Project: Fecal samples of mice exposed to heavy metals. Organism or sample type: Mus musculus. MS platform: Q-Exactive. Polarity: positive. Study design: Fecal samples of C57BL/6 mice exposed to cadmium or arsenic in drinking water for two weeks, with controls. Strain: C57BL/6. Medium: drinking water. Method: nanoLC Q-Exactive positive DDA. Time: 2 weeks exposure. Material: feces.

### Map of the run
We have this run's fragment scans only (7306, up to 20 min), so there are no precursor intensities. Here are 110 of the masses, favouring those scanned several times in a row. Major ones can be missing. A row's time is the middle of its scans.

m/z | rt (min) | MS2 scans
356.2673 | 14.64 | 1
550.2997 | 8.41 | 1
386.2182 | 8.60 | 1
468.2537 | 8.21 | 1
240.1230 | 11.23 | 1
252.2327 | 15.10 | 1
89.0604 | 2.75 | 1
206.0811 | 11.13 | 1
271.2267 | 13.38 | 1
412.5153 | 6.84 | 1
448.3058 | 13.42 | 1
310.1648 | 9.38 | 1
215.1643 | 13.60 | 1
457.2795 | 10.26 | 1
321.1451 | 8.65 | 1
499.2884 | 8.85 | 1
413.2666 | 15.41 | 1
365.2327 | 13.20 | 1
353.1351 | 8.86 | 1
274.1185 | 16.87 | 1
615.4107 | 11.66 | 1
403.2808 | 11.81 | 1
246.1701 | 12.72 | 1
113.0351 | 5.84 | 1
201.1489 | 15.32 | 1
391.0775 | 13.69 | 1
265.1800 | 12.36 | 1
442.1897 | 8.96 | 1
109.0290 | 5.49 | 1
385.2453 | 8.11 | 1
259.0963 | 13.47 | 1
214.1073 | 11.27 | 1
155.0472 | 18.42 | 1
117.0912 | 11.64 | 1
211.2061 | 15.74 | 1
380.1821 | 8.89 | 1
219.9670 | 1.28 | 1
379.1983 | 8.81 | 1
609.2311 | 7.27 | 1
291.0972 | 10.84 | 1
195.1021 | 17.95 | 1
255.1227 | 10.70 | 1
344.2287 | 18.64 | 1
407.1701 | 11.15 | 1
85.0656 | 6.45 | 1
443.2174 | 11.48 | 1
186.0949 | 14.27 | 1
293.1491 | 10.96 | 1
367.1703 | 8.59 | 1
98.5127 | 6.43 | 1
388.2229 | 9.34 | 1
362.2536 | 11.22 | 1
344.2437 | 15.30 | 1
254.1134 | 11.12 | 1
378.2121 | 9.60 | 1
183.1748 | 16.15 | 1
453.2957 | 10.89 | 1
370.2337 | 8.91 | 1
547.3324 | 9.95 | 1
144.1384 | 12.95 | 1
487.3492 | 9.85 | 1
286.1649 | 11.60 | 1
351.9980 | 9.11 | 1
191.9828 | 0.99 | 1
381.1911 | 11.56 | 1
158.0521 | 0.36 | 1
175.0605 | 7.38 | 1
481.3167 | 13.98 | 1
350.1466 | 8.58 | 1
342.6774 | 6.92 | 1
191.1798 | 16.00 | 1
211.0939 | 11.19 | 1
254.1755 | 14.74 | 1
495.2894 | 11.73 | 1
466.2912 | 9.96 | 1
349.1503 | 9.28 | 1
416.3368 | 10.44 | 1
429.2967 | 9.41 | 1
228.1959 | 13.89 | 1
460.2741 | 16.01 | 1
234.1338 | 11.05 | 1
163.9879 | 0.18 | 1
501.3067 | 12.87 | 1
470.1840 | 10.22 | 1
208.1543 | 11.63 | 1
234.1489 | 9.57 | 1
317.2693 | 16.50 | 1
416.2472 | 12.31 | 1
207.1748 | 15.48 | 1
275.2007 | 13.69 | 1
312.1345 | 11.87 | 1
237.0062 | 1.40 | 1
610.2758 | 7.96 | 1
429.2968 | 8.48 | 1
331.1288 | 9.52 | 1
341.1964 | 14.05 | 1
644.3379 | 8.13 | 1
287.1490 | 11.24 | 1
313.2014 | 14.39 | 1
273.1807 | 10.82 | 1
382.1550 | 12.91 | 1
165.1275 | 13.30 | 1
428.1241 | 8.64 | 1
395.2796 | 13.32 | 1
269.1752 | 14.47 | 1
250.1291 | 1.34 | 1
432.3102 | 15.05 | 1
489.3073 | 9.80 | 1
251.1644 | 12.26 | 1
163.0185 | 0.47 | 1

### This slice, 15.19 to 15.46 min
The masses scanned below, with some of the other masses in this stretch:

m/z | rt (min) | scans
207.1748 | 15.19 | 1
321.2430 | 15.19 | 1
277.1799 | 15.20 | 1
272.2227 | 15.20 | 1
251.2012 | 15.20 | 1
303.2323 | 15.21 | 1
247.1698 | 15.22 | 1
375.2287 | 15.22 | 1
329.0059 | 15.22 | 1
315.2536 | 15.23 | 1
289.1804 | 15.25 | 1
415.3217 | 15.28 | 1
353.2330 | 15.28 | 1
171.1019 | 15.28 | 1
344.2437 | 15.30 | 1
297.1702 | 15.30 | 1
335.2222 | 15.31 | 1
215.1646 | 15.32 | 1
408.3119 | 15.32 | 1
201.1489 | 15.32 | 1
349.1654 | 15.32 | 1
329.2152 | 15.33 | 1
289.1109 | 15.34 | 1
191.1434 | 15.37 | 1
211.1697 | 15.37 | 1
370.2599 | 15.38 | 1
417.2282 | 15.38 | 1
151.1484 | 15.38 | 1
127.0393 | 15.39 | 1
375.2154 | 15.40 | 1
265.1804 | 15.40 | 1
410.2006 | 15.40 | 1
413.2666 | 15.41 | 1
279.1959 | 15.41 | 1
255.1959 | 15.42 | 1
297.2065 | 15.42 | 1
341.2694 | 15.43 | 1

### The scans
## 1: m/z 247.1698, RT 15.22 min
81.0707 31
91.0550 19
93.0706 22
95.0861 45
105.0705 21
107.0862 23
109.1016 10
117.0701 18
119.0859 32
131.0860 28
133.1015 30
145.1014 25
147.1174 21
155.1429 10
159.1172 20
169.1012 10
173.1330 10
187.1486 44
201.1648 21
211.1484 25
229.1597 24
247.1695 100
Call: Ion formula C16H23O2+; adduct and structure open. Estimated probability 1.00.
Annotated peaks:
  81.0707 C6H9+ (loss of C10H14O2)
  91.0550 C7H7+ (loss of C9H16O2)
  93.0706 C7H9+ (loss of C9H14O2)
  95.0861 C7H11+ (loss of C9H12O2)
  105.0705 C8H9+ (loss of C8H14O2)
  107.0862 C8H11+ (loss of C8H12O2)
  109.1016 C8H13+ (loss of C8H10O2)
  117.0701 C9H9+ (loss of C7H14O2)
  119.0859 C9H11+ (loss of C7H12O2)
  131.0860 C10H11+ (loss of C6H12O2)
  133.1015 C10H13+ (loss of C6H10O2)
  145.1014 C11H13+ (loss of C5H10O2)
  147.1174 C11H15+ (loss of C5H8O2)
  155.1429 C10H19O+ (loss of C6H4O)
  159.1172 C12H15+ (loss of C4H8O2)
  169.1012 C13H13+
  173.1330 C13H17+ (loss of C3H6O2)
  187.1486 C14H19+ (loss of C2H4O2)
  201.1648 C15H21+ (loss of CH2O2)
  211.1484 C16H19+ (loss of 2 H2O)
  229.1597 C16H21O+ (loss of H2O)
  247.1695 C16H23O2+ precursor

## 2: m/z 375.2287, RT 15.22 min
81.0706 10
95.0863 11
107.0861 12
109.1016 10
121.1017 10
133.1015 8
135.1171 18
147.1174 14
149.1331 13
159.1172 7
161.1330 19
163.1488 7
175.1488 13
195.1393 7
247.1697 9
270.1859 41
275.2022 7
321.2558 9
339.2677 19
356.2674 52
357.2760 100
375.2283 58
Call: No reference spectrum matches. No formula scored well. Small ions: 163.1488 C12H19+, 161.1330 C12H17+, 159.1172 C12H15+, 149.1331 C11H17+, 147.1174 C11H15+, 135.1171 C10H15+, 133.1015 C10H13+, 121.1017 C9H13+, 109.1016 C8H13+, 107.0861 C8H11+, 95.0863 C7H11+, 81.0706 C6H9+.

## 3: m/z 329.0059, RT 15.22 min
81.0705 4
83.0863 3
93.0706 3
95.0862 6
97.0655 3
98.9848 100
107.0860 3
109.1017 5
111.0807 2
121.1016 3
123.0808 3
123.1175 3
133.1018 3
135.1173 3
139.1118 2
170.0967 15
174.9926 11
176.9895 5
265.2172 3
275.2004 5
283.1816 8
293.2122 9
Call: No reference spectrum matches. No formula scored well. Small ions: 95.0862 C7H11+.

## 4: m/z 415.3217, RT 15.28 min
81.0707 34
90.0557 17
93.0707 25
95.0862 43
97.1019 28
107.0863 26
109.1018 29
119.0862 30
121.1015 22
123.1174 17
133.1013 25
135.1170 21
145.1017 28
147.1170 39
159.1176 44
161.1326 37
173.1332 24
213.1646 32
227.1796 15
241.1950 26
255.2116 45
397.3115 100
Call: Ion formula C27H43O3+; adduct and structure open. Estimated probability 1.00. Class: Steroids and steroid derivatives.
Annotated peaks:
  81.0707 C6H9+
  93.0707 C7H9+
  95.0862 C7H11+
  97.1019 C7H13+
  107.0863 C8H11+
  109.1018 C8H13+
  119.0862 C9H11+
  121.1015 C9H13+
  123.1174 C9H15+
  133.1013 C10H13+
  135.1170 C10H15+
  145.1017 C11H13+
  147.1170 C11H15+
  159.1176 C12H15+
  161.1326 C12H17+
  173.1332 C13H17+
  213.1646 C16H21+
  227.1796 C17H23+ (loss of C10H20O3)
  241.1950 C18H25+ (loss of C9H18O3)
  255.2116 C19H27+ (loss of C8H16O3)
  397.3115 C27H41O2+ (loss of H2O)

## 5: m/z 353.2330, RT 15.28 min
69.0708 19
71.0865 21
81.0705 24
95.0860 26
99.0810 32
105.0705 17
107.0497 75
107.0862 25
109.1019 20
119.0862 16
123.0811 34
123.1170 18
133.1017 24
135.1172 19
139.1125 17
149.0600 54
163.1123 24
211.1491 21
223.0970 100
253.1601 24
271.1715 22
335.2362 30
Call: Likely formula C20H32O5 ([M+H]+, ion C20H33O5+). Estimated probability 0.94.
Annotated peaks:
  69.0708 C5H9+
  71.0865 C5H11+
  81.0705 C6H9+
  95.0860 C7H11+
  99.0810 C6H11O+
  105.0705 C8H9+
  107.0497 C7H7O+
  107.0862 C8H11+
  109.1019 C8H13+
  119.0862 C9H11+
  123.0811 C8H11O+
  123.1170 C9H15+
  133.1017 C10H13+
  135.1172 C10H15+
  139.1125 C9H15O+
  149.0600 C9H9O2+
  163.1123 C11H15O+ (loss of C9H18O4)
  223.0970 C12H15O4+ (loss of C8H18O)
  253.1601 C18H21O+
  271.1715 C18H23O2+

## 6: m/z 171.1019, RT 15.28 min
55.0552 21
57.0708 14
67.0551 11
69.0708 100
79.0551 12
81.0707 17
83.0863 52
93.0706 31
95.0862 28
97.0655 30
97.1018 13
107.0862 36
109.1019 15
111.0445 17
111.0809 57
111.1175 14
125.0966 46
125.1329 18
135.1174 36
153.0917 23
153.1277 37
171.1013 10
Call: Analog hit: FA 13:1;O2 | [M+H-H2O]+ | delta -56.0626 | -C4H8. (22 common, 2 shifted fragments) Ion formula C9H15O3+. The scaffold is a hypothesis.
Annotated peaks:
  55.0552 C4H7+ (loss of C5H8O3)
  57.0708 C4H9+ (loss of C5H6O3)
  67.0551 C5H7+ (loss of C4H8O3)
  69.0708 C5H9+ (loss of C4H6O3)
  79.0551 C6H7+ (loss of C3H8O3)
  81.0707 C6H9+ (loss of C3H6O3)
  83.0863 C6H11+ (loss of C3H4O3)
  93.0706 C7H9+ (loss of C2H6O3)
  95.0862 C7H11+ (loss of C2H4O3)
  97.0655 C6H9O+ (loss of C3H6O2)
  97.1018 C7H13+ (loss of C2H2O3)
  107.0862 C8H11+ (loss of CH2O2 + H2O)
  109.1019 C8H13+ (loss of CH2O3)
  111.0809 C7H11O+ (loss of C2H4O2)
  125.0966 C8H13O+ (loss of CH2O2)
  171.1013 C9H15O3+ precursor

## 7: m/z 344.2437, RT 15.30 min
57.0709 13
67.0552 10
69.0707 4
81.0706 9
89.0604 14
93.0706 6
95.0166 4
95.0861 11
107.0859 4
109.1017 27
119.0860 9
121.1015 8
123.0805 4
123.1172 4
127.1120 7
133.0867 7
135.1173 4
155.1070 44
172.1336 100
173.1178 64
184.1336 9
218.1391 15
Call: Best ion formula, uncertain: C18H34NO5+. Estimated probability 0.83.
Annotated peaks:
  57.0709 C4H9+
  67.0552 C5H7+
  69.0707 C5H9+
  81.0706 C6H9+
  93.0706 C7H9+
  95.0861 C7H11+
  107.0859 C8H11+
  109.1017 C8H13+
  119.0860 C9H11+
  121.1015 C9H13+
  123.0805 C8H11O+
  123.1172 C9H15+
  127.1120 C8H15O+
  135.1173 C10H15+
  155.1070 C9H15O2+ (loss of C9H19NO3)
  172.1336 C9H18NO2+ (loss of C9H16O3)
  173.1178 C9H17O3+ (loss of C9H17NO2)
  184.1336 C10H18NO2+ (loss of C8H16O3)
  218.1391 C10H20NO4+ (loss of C8H14O)

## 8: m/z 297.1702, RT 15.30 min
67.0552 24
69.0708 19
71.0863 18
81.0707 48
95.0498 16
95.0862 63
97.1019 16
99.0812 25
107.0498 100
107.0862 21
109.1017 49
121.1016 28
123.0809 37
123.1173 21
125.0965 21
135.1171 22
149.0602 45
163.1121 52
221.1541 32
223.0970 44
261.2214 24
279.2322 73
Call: Likely formula C16H24O5 ([M+H]+, ion C16H25O5+). Estimated probability 0.96.
Annotated peaks:
  67.0552 C5H7+
  69.0708 C5H9+
  71.0863 C5H11+
  81.0707 C6H9+
  95.0498 C6H7O+
  95.0862 C7H11+
  97.1019 C7H13+
  99.0812 C6H11O+ (loss of C10H14O4)
  107.0498 C7H7O+ (loss of C9H18O4)
  107.0862 C8H11+ (loss of C8H14O5)
  109.1017 C8H13+ (loss of C8H12O5)
  121.1016 C9H13+ (loss of C7H12O5)
  123.0809 C8H11O+ (loss of C8H14O4)
  123.1173 C9H15+ (loss of C7H10O5)
  125.0965 C8H13O+ (loss of C8H12O4)
  135.1171 C10H15+ (loss of C6H10O5)
  149.0602 C9H9O2+ (loss of C7H16O3)
  163.1121 C11H15O+ (loss of C5H10O4)
  221.1541 C14H21O2+ (loss of C2H4O3)
  223.0970 C12H15O4+ (loss of C4H10O)

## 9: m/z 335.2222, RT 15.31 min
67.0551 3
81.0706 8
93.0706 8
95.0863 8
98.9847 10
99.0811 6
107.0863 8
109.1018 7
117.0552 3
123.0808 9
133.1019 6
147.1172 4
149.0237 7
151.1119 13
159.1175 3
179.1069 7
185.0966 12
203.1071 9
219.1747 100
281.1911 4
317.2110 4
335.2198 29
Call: Ion formula C20H31O4+; adduct and structure open. Estimated probability 0.99.
Annotated peaks:
  81.0706 C6H9+
  93.0706 C7H9+
  95.0863 C7H11+
  99.0811 C6H11O+
  107.0863 C8H11+
  109.1018 C8H13+
  123.0808 C8H11O+
  133.1019 C10H13+
  149.0237 C8H5O3+ (loss of C12H26O)
  151.1119 C10H15O+ (loss of C10H16O3)
  179.1069 C11H15O2+ (loss of C9H16O2)
  203.1071 C13H15O2+ (loss of C7H16O2)
  219.1747 C15H23O+ (loss of C5H8O3)
  335.2198 C20H31O4+ precursor

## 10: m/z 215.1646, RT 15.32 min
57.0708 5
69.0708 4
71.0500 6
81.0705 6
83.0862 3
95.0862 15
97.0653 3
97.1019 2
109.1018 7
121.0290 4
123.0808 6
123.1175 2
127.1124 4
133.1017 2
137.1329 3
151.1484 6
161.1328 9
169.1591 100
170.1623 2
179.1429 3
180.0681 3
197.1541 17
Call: Likely formula C12H22O3 ([M+H]+, ion C12H23O3+). Estimated probability 0.99.
Annotated peaks:
  57.0708 C4H9+ (loss of C8H14O3)
  69.0708 C5H9+ (loss of C7H14O3)
  71.0500 C4H7O+ (loss of C8H16O2)
  81.0705 C6H9+ (loss of C6H14O3)
  95.0862 C7H11+ (loss of C5H12O3)
  109.1018 C8H13+ (loss of C4H10O3)
  127.1124 C8H15O+ (loss of C4H8O2)
  151.1484 C11H19+ (loss of CH2O2 + H2O)
  161.1328 C12H17+ (loss of 3 H2O)
  169.1591 C11H21O+ (loss of CH2O2)
  197.1541 C12H21O2+ (loss of H2O)
Chance of each structure for C12H22O3 [M+H]+:
  5-oxododecanoic Acid, CCCCCCCC(=O)CCCC(=O)O, p=32%
  not listed, p=68%

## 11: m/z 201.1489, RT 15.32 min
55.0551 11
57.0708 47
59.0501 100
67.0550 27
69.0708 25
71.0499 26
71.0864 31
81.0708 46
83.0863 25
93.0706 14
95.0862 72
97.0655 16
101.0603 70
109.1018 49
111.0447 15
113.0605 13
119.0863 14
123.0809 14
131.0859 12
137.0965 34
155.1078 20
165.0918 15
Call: Likely formula C11H20O3 ([M+H]+, ion C11H21O3+). Estimated probability 0.92.
Annotated peaks:
  55.0551 C4H7+ (loss of C7H14O3)
  57.0708 C4H9+ (loss of C7H12O3)
  59.0501 C3H7O+ (loss of C8H14O2)
  67.0550 C5H7+ (loss of C6H14O3)
  69.0708 C5H9+ (loss of C6H12O3)
  71.0499 C4H7O+ (loss of C7H14O2)
  71.0864 C5H11+ (loss of C6H10O3)
  81.0708 C6H9+ (loss of C5H12O3)
  83.0863 C6H11+ (loss of C5H10O3)
  93.0706 C7H9+
  95.0862 C7H11+ (loss of C4H10O3)
  97.0655 C6H9O+ (loss of C5H12O2)
  101.0603 C5H9O2+ (loss of C6H12O)
  109.1018 C8H13+ (loss of C3H8O3)
  113.0605 C6H9O2+ (loss of C5H12O)
  119.0863 C9H11+
  123.0809 C8H11O+
  131.0859 C10H11+
  137.0965 C9H13O+
  155.1078 C9H15O2+ (loss of C2H6O)

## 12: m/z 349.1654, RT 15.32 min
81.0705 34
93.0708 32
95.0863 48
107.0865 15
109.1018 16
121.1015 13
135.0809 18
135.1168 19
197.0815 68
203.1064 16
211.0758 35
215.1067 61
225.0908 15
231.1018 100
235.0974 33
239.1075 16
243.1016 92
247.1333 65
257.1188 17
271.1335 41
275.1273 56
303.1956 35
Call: Best ion formula, uncertain: C19H25O6+. Estimated probability 0.83.
Annotated peaks:
  81.0705 C6H9+
  93.0708 C7H9+
  95.0863 C7H11+
  107.0865 C8H11+
  109.1018 C8H13+
  121.1015 C9H13+
  135.0809 C9H11O+
  135.1168 C10H15+
  197.0815 C10H13O4+ (loss of C9H12O2)
  203.1064 C13H15O2+ (loss of C6H10O4)
  215.1067 C14H15O2+ (loss of C5H10O4)
  231.1018 C14H15O3+ (loss of C5H10O3)
  235.0974 C13H15O4+ (loss of C6H10O2)
  239.1075 C16H15O2+
  243.1016 C15H15O3+ (loss of C4H10O3)
  247.1333 C15H19O3+ (loss of C4H6O3)
  257.1188 C16H17O3+ (loss of C3H8O3)
  271.1335 C17H19O3+ (loss of C2H6O3)

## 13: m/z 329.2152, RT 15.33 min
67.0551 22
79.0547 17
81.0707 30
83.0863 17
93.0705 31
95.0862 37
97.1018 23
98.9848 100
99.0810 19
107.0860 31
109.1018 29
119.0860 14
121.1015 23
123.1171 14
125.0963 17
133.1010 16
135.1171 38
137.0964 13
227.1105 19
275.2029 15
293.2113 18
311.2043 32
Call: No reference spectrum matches. No formula scored well. Losses from the precursor: H2O to 311.2043. Small ions: 135.1171 C10H15+, 123.1171 C9H15+, 121.1015 C9H13+, 119.0860 C9H11+, 109.1018 C8H13+, 107.0860 C8H11+, 99.0810 C6H11O+, 97.1018 C7H13+, 95.0862 C7H11+, 93.0705 C7H9+, 83.0863 C6H11+, 81.0707 C6H9+, 79.0547 C6H7+, 67.0551 C5H7+.

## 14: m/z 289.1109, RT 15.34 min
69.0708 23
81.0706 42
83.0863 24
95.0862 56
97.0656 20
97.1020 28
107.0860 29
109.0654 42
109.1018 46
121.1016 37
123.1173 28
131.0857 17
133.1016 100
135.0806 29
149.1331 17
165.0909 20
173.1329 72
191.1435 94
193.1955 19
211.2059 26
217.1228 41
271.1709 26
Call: Best ion formula, uncertain: C13H21O5S+. A better scan would help confirm this. Estimated probability 0.79.
Annotated peaks:
  69.0708 C5H9+
  81.0706 C6H9+
  83.0863 C6H11+
  95.0862 C7H11+ (loss of C6H10O5S)
  97.0656 C6H9O+ (loss of C7H12O4S)
  97.1020 C7H13+ (loss of C6H8O5S)
  107.0860 C8H11+ (loss of C5H10O5S)
  109.0654 C7H9O+ (loss of C6H12O4S)
  109.1018 C8H13+ (loss of C5H8O5S)
  121.1016 C9H13+ (loss of C4H8O5S)
  123.1173 C9H15+ (loss of C4H6O5S)
  131.0857 C10H11+
  133.1016 C10H13+ (loss of C3H8O5S)
  135.0806 C9H11O+ (loss of C4H10O4S)
  149.1331 C11H17+ (loss of C2H4O5S)
  165.0909 C10H13O2+ (loss of C3H8O3S)
  191.1435 C13H19O+ (loss of H2O4S)

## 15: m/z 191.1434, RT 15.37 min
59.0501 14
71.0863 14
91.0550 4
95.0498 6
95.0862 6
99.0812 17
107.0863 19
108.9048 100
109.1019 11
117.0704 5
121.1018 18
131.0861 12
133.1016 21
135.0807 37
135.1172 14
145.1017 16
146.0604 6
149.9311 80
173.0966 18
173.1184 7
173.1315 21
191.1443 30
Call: Likely formula C13H18O ([M+H]+, ion C13H19O+).

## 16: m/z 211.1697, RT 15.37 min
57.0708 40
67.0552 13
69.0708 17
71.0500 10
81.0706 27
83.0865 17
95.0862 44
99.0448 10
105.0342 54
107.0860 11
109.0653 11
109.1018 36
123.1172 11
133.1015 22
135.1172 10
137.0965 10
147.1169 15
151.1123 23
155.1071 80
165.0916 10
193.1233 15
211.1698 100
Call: Ion formula C13H23O2+; adduct and structure open. Estimated probability 1.00.
Annotated peaks:
  57.0708 C4H9+ (loss of C9H14O2)
  67.0552 C5H7+ (loss of C8H16O2)
  69.0708 C5H9+ (loss of C8H14O2)
  71.0500 C4H7O+ (loss of C9H16O)
  81.0706 C6H9+ (loss of C7H14O2)
  83.0865 C6H11+ (loss of C7H12O2)
  95.0862 C7H11+ (loss of C6H12O2)
  99.0448 C5H7O2+ (loss of C8H16)
  107.0860 C8H11+ (loss of C5H12O2)
  109.0653 C7H9O+ (loss of C6H14O)
  109.1018 C8H13+ (loss of C5H10O2)
  123.1172 C9H15+ (loss of C4H8O2)
  133.1015 C10H13+
  135.1172 C10H15+ (loss of C3H8O2)
  137.0965 C9H13O+ (loss of C4H10O)
  147.1169 C11H15+
  151.1123 C10H15O+ (loss of C3H8O)
  155.1071 C9H15O2+ (loss of C4H8)
  211.1698 C13H23O2+ precursor

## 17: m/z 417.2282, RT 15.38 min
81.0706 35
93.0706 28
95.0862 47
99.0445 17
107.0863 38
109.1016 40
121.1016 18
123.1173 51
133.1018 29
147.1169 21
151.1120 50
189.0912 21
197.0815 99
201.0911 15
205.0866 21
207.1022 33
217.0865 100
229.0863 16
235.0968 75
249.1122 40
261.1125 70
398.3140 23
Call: Best ion formula, uncertain: C24H33O6+. Estimated probability 0.81.
Annotated peaks:
  81.0706 C6H9+
  93.0706 C7H9+
  95.0862 C7H11+
  99.0445 C5H7O2+
  107.0863 C8H11+
  109.1016 C8H13+
  121.1016 C9H13+
  123.1173 C9H15+
  133.1018 C10H13+
  147.1169 C11H15+
  151.1120 C10H15O+
  189.0912 C12H13O2+
  197.0815 C10H13O4+
  201.0911 C13H13O2+
  205.0866 C12H13O3+
  207.1022 C12H15O3+
  217.0865 C13H13O3+
  229.0863 C14H13O3+ (loss of C10H20O3)
  235.0968 C13H15O4+ (loss of C11H18O2)
  249.1122 C14H17O4+ (loss of C10H16O2)
  261.1125 C15H17O4+ (loss of C9H16O2)

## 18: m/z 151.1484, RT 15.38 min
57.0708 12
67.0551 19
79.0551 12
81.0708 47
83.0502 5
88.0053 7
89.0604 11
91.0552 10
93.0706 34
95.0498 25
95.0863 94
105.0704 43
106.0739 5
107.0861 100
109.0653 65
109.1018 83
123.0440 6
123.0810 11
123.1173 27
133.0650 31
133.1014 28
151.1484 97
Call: Ion formula C11H19+; adduct and structure open. Estimated probability 1.00.
Annotated peaks:
  57.0708 C4H9+ (loss of C7H10)
  67.0551 C5H7+ (loss of C6H12)
  79.0551 C6H7+ (loss of C5H12)
  81.0708 C6H9+ (loss of C5H10)
  93.0706 C7H9+ (loss of C4H10)
  95.0863 C7H11+ (loss of C4H8)
  107.0861 C8H11+ (loss of C3H8)
  109.1018 C8H13+ (loss of C3H6)
  123.1173 C9H15+ (loss of C2H4)
  151.1484 C11H19+ precursor

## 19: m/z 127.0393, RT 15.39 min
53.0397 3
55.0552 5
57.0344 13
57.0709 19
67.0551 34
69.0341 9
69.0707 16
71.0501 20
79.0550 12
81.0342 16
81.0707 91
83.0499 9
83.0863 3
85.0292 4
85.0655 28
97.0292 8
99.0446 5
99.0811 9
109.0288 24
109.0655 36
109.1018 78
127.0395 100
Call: Best ion formula, uncertain: C6H7O3+. Much of the strong signal is not assigned to this ion.

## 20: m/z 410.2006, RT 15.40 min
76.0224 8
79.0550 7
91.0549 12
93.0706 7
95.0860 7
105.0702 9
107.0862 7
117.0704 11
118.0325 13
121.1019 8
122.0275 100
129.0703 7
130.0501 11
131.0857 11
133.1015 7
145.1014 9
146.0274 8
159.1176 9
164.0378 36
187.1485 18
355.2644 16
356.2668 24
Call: Likely formula C21H31NO5S ([M+H]+, ion C21H32NO5S+). Estimated probability 0.76.
Annotated peaks:
  76.0224 C2H6NS+
  79.0550 C6H7+
  91.0549 C7H7+
  93.0706 C7H9+
  95.0860 C7H11+
  105.0702 C8H9+
  107.0862 C8H11+
  117.0704 C9H9+
  118.0325 C4H8NOS+
  121.1019 C9H13+
  122.0275 C3H8NO2S+
  129.0703 C10H9+
  130.0501 C5H8NO3+
  131.0857 C10H11+
  133.1015 C10H13+
  145.1014 C11H13+
  146.0274 C5H8NO2S+
  159.1176 C12H15+
  164.0378 C5H10NO3S+
  187.1485 C14H19+
Chance of each structure for C21H31NO5S [M+H]+:
  CCCCCC=CC=CC=CC=CC(CC(=O)O)SCC(NC(C)=O)C(=O)O (in silico), p=20%
  not listed, p=80%

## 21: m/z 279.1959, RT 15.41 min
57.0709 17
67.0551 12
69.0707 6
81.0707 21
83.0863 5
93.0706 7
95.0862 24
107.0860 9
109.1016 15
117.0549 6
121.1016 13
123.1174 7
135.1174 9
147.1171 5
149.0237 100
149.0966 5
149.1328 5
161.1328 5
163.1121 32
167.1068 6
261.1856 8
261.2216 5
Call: Ion formula C17H27O3+; adduct and structure open. A better scan would help confirm this. Estimated probability 0.97.
Annotated peaks:
  57.0709 C4H9+
  67.0551 C5H7+
  69.0707 C5H9+
  81.0707 C6H9+ (loss of C11H18O3)
  83.0863 C6H11+ (loss of C11H16O3)
  93.0706 C7H9+ (loss of C10H18O3)
  95.0862 C7H11+ (loss of C10H16O3)
  107.0860 C8H11+ (loss of C9H16O3)
  109.1016 C8H13+ (loss of C9H14O3)
  117.0549 C5H9O3+ (loss of C12H18)
  121.1016 C9H13+ (loss of C8H14O3)
  123.1174 C9H15+ (loss of C8H12O3)
  135.1174 C10H15+ (loss of C7H12O3)
  147.1171 C11H15+ (loss of C6H12O3)
  149.0966 C10H13O+ (loss of C7H14O2)
  149.1328 C11H17+ (loss of C6H10O3)
  161.1328 C12H17+ (loss of C5H10O3)
  163.1121 C11H15O+ (loss of C6H12O2)
  167.1068 C10H15O2+ (loss of C7H12O)
  261.1856 C17H25O2+ (loss of H2O)

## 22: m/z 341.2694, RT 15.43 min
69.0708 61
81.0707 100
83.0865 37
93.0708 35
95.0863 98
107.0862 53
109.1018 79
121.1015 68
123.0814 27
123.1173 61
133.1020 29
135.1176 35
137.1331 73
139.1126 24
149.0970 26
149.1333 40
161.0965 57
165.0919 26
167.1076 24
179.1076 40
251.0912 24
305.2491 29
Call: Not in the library, but it fragments like FA 20:3 offset by +34.0055 = +H2O2. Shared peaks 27, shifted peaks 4. That gives C20H36O4 ([M+H]+). The link is tentative.
Annotated peaks:
  69.0708 C5H9+
  81.0707 C6H9+
  83.0865 C6H11+
  93.0708 C7H9+
  95.0863 C7H11+
  107.0862 C8H11+
  109.1018 C8H13+
  121.1015 C9H13+
  123.1173 C9H15+
  133.1020 C10H13+
  135.1176 C10H15+
  137.1331 C10H17+
  149.0970 C10H13O+
  149.1333 C11H17+ (loss of C9H20O4)
  165.0919 C10H13O2+
  167.1076 C10H15O2+ (loss of C10H22O2)
  179.1076 C11H15O2+
  305.2491 C20H33O2+ (loss of 2 H2O)

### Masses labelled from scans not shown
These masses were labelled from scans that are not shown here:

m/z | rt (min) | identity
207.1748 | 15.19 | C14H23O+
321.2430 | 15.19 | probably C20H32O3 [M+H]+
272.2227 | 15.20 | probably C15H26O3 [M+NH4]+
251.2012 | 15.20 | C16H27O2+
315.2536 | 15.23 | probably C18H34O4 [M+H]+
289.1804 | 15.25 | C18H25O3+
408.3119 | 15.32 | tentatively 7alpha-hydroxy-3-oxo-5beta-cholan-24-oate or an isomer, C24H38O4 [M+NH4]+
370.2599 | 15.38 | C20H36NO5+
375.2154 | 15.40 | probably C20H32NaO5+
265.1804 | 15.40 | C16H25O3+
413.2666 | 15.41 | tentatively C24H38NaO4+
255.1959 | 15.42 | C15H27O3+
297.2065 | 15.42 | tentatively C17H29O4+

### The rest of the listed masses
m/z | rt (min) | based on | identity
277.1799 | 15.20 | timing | probably [M+Na]+ of the molecule that gives 272.2227 (C15H26O3)
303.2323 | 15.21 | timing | probably [M+H-H2O]+ of the molecule that gives 321.2430 (C20H32O3)
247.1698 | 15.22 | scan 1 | C16H23O2+
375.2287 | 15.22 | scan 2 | unknown
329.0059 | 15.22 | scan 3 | unknown
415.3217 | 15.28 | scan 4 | C27H43O3+
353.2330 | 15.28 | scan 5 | probably C20H32O5 [M+H]+
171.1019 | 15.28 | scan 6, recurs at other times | C9H15O3+ (perhaps background, or a peak's tail)
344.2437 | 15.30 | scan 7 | tentatively C18H34NO5+
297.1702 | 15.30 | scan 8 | probably C16H24O5 [M+H]+
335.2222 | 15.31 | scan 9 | C20H31O4+
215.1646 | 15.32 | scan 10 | probably C12H22O3 [M+H]+
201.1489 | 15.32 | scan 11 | probably C11H20O3 [M+H]+
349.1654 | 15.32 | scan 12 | tentatively C19H25O6+
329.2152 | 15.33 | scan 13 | unknown
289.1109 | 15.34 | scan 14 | tentatively C13H21O5S+
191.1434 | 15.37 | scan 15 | probably C13H18O [M+H]+
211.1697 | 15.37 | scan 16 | C13H23O2+
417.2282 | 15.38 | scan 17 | tentatively C24H33O6+
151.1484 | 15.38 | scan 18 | C11H19+
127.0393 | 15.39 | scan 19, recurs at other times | tentatively C6H7O3+ (the spectrum may be mixed) (perhaps background, or a peak's tail)
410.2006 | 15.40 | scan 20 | probably C21H31NO5S [M+H]+
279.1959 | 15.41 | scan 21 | probably C17H27O3+
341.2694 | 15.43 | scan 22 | probably C20H36O4 [M+H]+

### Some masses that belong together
- At 15.19 min, 2 masses probably come from one molecule, C20H32O3: 321.2430 [M+H]+ and 303.2323 [M+H-H2O]+.
- At 15.20 min, 2 masses probably come from one molecule, C15H26O3: 272.2227 [M+NH4]+ and 277.1799 [M+Na]+.